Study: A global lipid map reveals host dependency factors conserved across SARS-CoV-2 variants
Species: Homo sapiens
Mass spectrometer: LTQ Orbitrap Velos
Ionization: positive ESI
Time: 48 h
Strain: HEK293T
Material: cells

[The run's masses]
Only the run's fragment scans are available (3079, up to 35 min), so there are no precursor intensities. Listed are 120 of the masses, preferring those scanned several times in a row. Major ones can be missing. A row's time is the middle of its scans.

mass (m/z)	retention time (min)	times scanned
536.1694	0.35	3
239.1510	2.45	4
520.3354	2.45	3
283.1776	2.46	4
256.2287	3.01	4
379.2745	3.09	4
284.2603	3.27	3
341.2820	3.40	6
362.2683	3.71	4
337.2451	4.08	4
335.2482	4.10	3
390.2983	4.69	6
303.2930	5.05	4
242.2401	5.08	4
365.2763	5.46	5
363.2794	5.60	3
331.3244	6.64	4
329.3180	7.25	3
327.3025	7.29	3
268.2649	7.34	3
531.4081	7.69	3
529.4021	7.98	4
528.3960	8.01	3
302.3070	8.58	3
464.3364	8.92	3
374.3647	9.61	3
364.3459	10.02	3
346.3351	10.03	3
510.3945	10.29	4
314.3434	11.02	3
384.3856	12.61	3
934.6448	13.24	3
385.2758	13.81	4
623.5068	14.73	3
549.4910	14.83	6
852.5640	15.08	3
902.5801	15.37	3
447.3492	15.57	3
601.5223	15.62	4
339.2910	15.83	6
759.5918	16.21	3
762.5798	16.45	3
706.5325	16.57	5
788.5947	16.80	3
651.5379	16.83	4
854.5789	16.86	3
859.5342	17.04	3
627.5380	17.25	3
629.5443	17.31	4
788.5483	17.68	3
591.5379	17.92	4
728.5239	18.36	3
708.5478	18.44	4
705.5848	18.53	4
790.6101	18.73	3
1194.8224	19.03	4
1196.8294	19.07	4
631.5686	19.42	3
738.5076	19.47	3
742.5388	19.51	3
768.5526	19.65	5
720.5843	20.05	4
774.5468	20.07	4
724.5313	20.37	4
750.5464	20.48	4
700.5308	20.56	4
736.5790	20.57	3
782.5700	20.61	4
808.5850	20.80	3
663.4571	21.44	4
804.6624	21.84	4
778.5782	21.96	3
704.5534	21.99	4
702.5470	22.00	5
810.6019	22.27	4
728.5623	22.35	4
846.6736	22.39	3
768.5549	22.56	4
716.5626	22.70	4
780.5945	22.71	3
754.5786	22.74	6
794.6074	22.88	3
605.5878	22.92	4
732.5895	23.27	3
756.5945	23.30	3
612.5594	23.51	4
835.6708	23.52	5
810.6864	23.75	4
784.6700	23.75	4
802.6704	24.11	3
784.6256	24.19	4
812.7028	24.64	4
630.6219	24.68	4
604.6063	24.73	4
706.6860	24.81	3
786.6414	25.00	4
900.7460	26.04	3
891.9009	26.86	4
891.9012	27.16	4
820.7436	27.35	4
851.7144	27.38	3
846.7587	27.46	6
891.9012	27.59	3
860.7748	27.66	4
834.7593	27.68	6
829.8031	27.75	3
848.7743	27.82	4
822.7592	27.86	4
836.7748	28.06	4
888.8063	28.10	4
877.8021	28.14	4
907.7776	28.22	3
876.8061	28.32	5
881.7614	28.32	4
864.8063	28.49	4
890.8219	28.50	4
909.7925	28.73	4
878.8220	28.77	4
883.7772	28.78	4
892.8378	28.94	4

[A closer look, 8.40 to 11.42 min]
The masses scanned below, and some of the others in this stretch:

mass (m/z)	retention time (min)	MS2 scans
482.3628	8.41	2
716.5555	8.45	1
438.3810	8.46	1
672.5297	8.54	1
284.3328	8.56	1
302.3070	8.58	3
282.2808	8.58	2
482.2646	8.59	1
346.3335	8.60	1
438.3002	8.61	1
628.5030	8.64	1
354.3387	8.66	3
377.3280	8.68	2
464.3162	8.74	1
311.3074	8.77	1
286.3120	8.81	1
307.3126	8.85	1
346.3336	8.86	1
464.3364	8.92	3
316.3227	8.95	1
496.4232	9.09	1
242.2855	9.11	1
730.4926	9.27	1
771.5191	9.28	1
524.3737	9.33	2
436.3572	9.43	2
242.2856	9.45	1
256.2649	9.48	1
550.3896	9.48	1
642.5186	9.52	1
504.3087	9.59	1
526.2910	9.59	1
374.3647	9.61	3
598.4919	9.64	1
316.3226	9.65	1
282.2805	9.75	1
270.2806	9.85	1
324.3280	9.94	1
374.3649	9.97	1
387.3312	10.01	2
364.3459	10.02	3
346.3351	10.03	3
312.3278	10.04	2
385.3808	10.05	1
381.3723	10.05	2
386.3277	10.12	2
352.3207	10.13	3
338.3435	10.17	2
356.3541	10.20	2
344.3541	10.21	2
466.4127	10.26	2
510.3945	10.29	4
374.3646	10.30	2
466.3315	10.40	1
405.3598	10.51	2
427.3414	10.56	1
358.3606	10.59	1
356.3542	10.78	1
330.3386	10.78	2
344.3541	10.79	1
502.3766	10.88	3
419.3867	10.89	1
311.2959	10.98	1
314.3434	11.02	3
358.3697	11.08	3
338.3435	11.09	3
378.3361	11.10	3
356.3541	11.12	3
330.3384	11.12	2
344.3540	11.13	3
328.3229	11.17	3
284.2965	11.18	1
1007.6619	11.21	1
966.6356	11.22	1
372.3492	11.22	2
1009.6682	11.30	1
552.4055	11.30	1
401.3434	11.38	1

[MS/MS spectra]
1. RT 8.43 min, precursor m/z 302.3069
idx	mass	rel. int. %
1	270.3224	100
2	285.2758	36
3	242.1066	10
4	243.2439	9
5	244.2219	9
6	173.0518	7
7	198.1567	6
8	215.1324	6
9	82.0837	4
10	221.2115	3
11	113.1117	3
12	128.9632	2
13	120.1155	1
The ion is C18H40NO2+. Some main peaks are unassigned, so the spectrum may be mixed.

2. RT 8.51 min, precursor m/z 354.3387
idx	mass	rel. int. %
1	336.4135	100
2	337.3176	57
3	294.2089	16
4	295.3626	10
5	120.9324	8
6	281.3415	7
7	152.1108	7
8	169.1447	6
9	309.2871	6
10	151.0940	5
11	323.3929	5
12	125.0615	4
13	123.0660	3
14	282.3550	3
Tentative composition C22H44NO2+. Some main peaks are unassigned, so the spectrum may be mixed.

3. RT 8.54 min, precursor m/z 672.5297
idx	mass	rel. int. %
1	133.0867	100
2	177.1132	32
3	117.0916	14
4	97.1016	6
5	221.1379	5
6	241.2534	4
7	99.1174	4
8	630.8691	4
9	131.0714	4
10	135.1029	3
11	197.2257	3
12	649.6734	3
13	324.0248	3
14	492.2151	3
Tentatively CCCCCCCCCCCCCCOCCOCCOCCOCCOCCOCCOCCOCCOCCOCCO or a related isomer (C34H70O11, [M+NH4]+). Confidence 0.52. Likely class: Organooxygen compounds.
Structure candidates for C34H70O11 [M+NH4]+, most likely first: 0.48 CCCCCCCCCCCCCCOCCOCCOCCOCCOCCOCCOCCOCCOCCOCCO; 0.52 something else
Annotated peaks: 97.1016 C7H13+; 117.0916 C6H13O2+; 133.0867 C6H13O3+; 177.1132 C8H17O4+

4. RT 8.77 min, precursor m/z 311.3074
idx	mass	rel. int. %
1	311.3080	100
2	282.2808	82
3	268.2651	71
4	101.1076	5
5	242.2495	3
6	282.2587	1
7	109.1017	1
Ion C19H39N2O+, likely [M+H]+ of C19H38N2O; structure open. Confidence 0.85.
Annotated peaks: 101.1076 C5H13N2+; 268.2651 C17H34NO+ (C2H5N lost); 282.2808 C18H36NO+ (CH3N lost); 311.3080 precursor

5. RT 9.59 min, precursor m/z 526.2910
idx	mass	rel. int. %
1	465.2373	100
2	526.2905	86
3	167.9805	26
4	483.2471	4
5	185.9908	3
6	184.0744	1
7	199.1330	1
Formula C24H49NO5P2S ([M+H]+), rings plus double bonds: 2. No structure assigned.
Annotated peaks: 465.2373 C22H43O4P2S+ (C2H7NO lost); 526.2905 precursor

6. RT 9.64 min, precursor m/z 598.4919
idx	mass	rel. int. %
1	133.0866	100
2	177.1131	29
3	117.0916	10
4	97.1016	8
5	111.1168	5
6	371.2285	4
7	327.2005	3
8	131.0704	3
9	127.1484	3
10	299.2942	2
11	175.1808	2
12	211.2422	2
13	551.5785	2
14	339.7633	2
Ion C31H68NO9+, likely [M+NH4]+ of C31H64O9; structure open. Confidence 0.95.
Structure candidates for C31H64O9 [M+NH4]+, most likely first: 0.48 CCCCCCCCCCCCCCCOCCOCCOCCOCCOCCOCCOCCOCCO; 0.07 CC(C)CCCC(C)CCCC(C)CCOCCOCCOCCOCCOCCOCCOCCOCCO; 0.45 something else
Annotated peaks: 97.1016 C7H13+; 111.1168 C8H15+; 117.0916 C6H13O2+

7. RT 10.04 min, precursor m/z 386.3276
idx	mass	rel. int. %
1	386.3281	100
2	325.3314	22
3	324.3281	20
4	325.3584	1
Tentative composition C22H44NO4+. This scan alone may not settle the call.

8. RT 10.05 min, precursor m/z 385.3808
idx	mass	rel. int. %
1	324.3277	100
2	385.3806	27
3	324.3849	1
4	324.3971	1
The ion is C23H49N2O2+. Confidence 0.93.
Annotated peaks: 324.3277 C21H42NO+ (C2H7NO lost); 385.3806 precursor

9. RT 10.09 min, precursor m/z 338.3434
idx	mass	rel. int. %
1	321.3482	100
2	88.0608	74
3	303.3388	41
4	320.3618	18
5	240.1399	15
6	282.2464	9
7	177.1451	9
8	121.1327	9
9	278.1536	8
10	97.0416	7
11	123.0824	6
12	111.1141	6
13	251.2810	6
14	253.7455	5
The ion is C22H44NO+. This scan alone may not settle the call. Some main peaks are unassigned, so the spectrum may be mixed.

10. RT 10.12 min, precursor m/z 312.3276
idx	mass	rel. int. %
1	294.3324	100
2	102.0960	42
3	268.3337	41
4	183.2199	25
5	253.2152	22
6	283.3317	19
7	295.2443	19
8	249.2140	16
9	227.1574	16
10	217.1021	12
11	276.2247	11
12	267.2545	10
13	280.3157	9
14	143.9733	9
Tentative composition C20H42NO+. Some main peaks are unassigned, so the spectrum may be mixed.

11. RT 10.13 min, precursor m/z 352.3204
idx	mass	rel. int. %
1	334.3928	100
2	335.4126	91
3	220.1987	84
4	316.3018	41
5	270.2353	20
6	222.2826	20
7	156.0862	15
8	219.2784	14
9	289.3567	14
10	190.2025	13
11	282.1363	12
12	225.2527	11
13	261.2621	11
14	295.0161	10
Tentative composition C20H43NNaO2+. Another ion of the same compound would help confirm this. Some main peaks are unassigned, so the spectrum may be mixed.

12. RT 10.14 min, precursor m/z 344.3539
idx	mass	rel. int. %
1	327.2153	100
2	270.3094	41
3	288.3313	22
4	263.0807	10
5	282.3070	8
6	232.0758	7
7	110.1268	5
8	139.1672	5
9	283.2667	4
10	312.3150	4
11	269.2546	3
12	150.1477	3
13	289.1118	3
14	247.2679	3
Tentative composition C21H46NO2+. Some main peaks are unassigned, so the spectrum may be mixed.

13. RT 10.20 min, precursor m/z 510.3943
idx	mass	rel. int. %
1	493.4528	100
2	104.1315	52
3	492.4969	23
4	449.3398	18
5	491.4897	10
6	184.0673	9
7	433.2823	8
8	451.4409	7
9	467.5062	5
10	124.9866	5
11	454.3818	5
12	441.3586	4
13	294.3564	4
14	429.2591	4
Tentative composition C26H57NO6P+. Some main peaks are unassigned, so the spectrum may be mixed.

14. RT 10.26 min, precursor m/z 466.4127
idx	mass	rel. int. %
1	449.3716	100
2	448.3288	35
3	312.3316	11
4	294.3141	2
The ion is C25H56NO6+. This scan alone may not settle the call.

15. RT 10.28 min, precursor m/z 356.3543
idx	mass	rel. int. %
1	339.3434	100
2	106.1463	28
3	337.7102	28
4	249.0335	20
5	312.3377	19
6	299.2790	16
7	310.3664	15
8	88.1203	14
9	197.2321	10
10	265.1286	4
Tentative composition C22H46NO2+. Some main peaks are unassigned, so the spectrum may be mixed.

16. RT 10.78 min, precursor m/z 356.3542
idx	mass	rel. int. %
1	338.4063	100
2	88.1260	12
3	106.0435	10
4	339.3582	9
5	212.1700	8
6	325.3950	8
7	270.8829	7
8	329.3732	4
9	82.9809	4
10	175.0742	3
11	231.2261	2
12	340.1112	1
Tentative composition C22H46NO2+. Some main peaks are unassigned, so the spectrum may be mixed.

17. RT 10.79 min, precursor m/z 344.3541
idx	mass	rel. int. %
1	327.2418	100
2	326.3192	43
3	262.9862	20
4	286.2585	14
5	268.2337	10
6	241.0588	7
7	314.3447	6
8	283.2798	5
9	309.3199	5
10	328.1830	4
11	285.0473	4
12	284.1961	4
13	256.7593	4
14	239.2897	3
Tentative composition C21H46NO2+. Some main peaks are unassigned, so the spectrum may be mixed.

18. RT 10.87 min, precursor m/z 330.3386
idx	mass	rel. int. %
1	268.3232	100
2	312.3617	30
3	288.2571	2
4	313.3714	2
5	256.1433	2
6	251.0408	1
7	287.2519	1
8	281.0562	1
Tentative composition C20H44NO2+.

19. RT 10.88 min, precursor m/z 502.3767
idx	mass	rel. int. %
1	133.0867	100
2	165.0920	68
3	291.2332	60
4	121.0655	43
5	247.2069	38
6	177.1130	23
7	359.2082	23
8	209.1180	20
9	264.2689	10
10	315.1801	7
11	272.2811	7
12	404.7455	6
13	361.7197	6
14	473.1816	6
Tentatively CCCCCCCCCc1ccc(OCCOCCOCCOCCOCCOCCO)cc1 or a related isomer (C27H48O7, [M+NH4]+). Confidence 0.51.
Structure candidates for C27H48O7 [M+NH4]+, most likely first: 0.37 CCCCCCCCCc1ccc(OCCOCCOCCOCCOCCOCCO)cc1; 0.29 CCCCCCC(C)(C)c1ccc(OCCOCCOCCOCCOCCOCCO)cc1; 0.04 CCC(C)CCC(CC)c1ccc(OCCOCCOCCOCCOCCOCCO)cc1; 0.30 something else
Annotated peaks: 121.0655 C8H9O+; 165.0920 C10H13O2+; 209.1180 C12H17O3+; 247.2069 C17H27O+; 359.2082 C18H31O7+ (C9H21N lost)

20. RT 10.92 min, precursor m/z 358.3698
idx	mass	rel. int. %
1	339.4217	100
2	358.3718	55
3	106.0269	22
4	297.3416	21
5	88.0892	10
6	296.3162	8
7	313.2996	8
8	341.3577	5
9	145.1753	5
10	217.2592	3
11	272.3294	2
Tentative composition C22H48NO2+.

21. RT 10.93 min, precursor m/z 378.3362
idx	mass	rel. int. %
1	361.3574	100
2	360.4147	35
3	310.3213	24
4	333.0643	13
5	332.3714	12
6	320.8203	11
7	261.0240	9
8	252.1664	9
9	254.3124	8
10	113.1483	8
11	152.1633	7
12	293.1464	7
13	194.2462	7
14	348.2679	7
Tentative composition C22H45NNaO2+. Another ion of the same compound would help confirm this. Some main peaks are unassigned, so the spectrum may be mixed.

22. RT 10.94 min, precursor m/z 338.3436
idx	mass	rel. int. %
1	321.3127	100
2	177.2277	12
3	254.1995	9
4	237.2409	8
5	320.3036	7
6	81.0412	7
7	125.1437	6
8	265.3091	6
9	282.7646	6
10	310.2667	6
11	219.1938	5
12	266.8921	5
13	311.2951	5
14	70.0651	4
Tentative composition C22H44NO+. This scan alone may not settle the call.

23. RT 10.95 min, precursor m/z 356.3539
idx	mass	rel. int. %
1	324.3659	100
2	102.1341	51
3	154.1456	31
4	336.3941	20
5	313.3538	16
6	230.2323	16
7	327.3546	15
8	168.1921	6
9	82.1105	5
The ion is C22H46NO2+. Some main peaks are unassigned, so the spectrum may be mixed.

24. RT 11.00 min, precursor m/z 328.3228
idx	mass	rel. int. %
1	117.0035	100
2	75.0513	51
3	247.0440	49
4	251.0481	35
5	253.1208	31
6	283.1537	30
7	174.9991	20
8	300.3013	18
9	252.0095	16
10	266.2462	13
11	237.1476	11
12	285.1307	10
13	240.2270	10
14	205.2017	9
The ion is C20H42NO2+. Some main peaks are unassigned, so the spectrum may be mixed.

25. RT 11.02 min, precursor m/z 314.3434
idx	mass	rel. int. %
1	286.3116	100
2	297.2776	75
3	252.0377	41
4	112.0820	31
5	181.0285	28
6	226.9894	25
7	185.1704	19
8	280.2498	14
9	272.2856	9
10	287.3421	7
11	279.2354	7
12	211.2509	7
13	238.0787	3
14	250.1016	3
Tentative composition C20H44NO+. Some main peaks are unassigned, so the spectrum may be mixed.

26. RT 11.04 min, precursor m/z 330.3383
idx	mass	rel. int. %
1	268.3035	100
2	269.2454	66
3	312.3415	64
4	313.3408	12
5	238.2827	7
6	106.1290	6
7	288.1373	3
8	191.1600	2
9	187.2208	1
Tentative composition C20H44NO2+. Some main peaks are unassigned, so the spectrum may be mixed.

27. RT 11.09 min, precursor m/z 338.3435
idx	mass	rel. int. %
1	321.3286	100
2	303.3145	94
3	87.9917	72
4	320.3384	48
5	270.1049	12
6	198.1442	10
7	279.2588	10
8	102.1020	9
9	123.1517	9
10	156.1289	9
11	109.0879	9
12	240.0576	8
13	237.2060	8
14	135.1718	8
Tentative composition C22H44NO+. This scan alone may not settle the call. Some main peaks are unassigned, so the spectrum may be mixed.

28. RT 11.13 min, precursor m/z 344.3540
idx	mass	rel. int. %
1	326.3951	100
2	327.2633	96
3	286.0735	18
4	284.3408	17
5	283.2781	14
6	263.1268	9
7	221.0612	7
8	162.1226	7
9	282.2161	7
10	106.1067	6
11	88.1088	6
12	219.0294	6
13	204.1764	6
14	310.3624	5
Tentative composition C21H46NO2+. Some main peaks are unassigned, so the spectrum may be mixed.

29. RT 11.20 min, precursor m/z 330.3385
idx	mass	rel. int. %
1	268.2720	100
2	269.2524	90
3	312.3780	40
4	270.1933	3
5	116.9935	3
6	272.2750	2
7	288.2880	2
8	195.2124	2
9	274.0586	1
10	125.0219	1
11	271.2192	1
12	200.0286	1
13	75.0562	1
The ion is C20H44NO2+. This scan alone may not settle the call. Some main peaks are unassigned, so the spectrum may be mixed.

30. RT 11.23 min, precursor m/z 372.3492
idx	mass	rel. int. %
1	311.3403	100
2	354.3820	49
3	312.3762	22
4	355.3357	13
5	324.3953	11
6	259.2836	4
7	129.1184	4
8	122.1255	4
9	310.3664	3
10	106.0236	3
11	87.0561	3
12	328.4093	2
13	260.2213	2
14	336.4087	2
The ion is C22H46NO3+. This scan alone may not settle the call.

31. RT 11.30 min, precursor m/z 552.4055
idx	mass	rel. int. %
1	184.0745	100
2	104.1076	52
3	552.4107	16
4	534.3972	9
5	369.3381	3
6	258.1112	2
[M+H]+ of LPC 20:0, C28H58NO7P (rule-based lipid annotation).
Annotated peaks: 104.1076 C5H14NO+; 184.0745 C5H15NO4P+; 552.4107 precursor

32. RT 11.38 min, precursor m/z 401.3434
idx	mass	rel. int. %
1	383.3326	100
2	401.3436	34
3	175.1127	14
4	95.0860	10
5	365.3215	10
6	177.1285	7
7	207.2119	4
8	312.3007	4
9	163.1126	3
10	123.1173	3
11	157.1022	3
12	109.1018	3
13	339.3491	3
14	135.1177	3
The ion is C27H45O2+. Confidence 1.00.
Annotated peaks: 95.0860 C7H11+; 175.1127 C12H15O+; 177.1285 C12H17O+; 365.3215 C27H41+ (2 H2O lost); 383.3326 C27H43O+ (H2O lost); 401.3436 precursor

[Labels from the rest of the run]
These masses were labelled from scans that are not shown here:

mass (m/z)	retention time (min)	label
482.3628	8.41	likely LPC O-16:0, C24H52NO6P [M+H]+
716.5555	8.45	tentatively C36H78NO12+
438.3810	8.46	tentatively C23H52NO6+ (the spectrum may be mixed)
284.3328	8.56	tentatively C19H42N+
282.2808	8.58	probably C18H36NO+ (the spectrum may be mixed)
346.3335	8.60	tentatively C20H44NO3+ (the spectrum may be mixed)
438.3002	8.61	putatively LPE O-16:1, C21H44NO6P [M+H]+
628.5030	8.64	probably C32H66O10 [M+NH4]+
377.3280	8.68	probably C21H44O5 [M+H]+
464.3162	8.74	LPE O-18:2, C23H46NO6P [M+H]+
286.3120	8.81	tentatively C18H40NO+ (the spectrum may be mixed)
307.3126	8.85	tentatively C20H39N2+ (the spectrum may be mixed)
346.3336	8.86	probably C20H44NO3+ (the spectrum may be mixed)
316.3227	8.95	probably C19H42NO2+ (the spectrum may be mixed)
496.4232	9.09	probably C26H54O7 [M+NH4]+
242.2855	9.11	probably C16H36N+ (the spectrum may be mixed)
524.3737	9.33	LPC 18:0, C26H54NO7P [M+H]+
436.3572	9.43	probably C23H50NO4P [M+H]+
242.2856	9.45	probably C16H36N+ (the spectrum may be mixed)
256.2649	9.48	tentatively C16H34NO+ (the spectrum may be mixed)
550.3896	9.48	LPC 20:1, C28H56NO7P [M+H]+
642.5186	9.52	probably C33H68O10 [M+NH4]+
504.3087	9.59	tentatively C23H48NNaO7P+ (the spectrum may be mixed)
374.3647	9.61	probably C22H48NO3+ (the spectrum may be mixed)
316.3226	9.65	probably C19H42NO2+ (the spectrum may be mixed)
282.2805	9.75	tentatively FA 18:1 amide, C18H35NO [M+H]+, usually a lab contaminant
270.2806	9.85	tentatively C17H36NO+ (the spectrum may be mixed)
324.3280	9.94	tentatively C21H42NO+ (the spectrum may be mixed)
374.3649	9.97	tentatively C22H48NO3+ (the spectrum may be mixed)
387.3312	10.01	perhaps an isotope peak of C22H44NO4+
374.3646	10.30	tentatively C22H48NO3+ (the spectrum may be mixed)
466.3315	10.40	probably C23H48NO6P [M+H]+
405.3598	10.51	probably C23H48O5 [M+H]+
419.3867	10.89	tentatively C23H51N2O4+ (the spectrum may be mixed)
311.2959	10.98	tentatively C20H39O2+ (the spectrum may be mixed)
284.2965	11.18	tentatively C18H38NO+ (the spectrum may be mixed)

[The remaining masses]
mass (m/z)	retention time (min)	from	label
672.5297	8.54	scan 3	tentatively CCCCCCCCCCCCCCOCCOCCOCCOCCOCCOCCOCCOCCOCCOCCO or an isomer, C34H70O11 [M+NH4]+, usually a lab contaminant
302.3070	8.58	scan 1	probably C18H40NO2+ (the spectrum may be mixed)
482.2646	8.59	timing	probably [M+2Na-H]+ of the molecule that gives 438.3002 (putatively LPE O-16:1)
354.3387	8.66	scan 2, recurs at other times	tentatively C22H44NO2+ (the spectrum may be mixed) (perhaps background, or a peak's tail)
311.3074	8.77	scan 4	probably C19H38N2O [M+H]+
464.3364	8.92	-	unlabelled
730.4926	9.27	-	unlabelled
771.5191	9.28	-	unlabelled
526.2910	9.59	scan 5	probably C24H49NO5P2S [M+H]+
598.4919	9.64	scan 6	probably C31H64O9 [M+NH4]+
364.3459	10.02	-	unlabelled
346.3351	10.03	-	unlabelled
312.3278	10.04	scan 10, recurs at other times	tentatively C20H42NO+ (the spectrum may be mixed) (perhaps background, or a peak's tail)
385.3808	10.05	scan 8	C23H49N2O2+
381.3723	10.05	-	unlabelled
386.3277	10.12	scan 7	tentatively C22H44NO4+
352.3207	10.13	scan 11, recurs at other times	tentatively C20H43NNaO2+ (the spectrum may be mixed) (perhaps background, or a peak's tail)
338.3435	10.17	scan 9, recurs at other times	probably C22H44NO+ (the spectrum may be mixed) (perhaps background, or a peak's tail)
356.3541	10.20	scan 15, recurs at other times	tentatively C22H46NO2+ (the spectrum may be mixed) (perhaps background, or a peak's tail)
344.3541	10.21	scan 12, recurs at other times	tentatively C21H46NO2+ (the spectrum may be mixed) (perhaps background, or a peak's tail)
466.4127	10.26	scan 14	probably C25H56NO6+
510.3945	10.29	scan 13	tentatively C26H57NO6P+ (the spectrum may be mixed)
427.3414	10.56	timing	probably [M+Na]+ of the molecule that gives 405.3598 (C23H48O5)
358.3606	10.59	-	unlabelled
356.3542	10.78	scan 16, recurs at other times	tentatively C22H46NO2+ (the spectrum may be mixed) (perhaps background, or a peak's tail)
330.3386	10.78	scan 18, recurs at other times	tentatively C20H44NO2+ (perhaps background, or a peak's tail)
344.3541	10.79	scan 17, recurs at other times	tentatively C21H46NO2+ (the spectrum may be mixed) (perhaps background, or a peak's tail)
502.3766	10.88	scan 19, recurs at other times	tentatively CCCCCCCCCc1ccc(OCCOCCOCCOCCOCCOCCO)cc1 or an isomer, C27H48O7 [M+NH4]+, usually a lab contaminant (perhaps background, or a peak's tail)
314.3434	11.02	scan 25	tentatively C20H44NO+ (the spectrum may be mixed)
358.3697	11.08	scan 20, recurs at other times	tentatively C22H48NO2+ (perhaps background, or a peak's tail)
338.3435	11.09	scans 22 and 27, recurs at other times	tentatively C22H44NO+ (perhaps background, or a peak's tail)
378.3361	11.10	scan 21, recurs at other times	tentatively C22H45NNaO2+ (the spectrum may be mixed) (perhaps background, or a peak's tail)
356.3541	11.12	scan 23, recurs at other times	probably C22H46NO2+ (the spectrum may be mixed) (perhaps background, or a peak's tail)
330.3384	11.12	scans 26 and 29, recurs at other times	tentatively C20H44NO2+ (the spectrum may be mixed) (perhaps background, or a peak's tail)
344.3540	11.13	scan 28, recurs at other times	tentatively C21H46NO2+ (the spectrum may be mixed) (perhaps background, or a peak's tail)
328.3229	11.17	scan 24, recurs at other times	probably C20H42NO2+ (the spectrum may be mixed) (perhaps background, or a peak's tail)
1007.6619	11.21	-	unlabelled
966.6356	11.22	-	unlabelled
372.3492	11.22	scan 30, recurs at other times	probably C22H46NO3+ (perhaps background, or a peak's tail)
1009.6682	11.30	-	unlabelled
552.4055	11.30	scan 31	LPC 20:0, C28H58NO7P [M+H]+
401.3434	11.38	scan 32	C27H45O2+

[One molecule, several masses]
- At 8.61 min, 2 masses probably come from one molecule, putatively LPE O-16:1 (C21H44NO6P): 438.3002 [M+H]+ and 482.2646 [M+2Na-H]+.
- At 10.51 min, 2 masses probably come from one molecule, C23H48O5: 405.3598 [M+H]+ and 427.3414 [M+Na]+.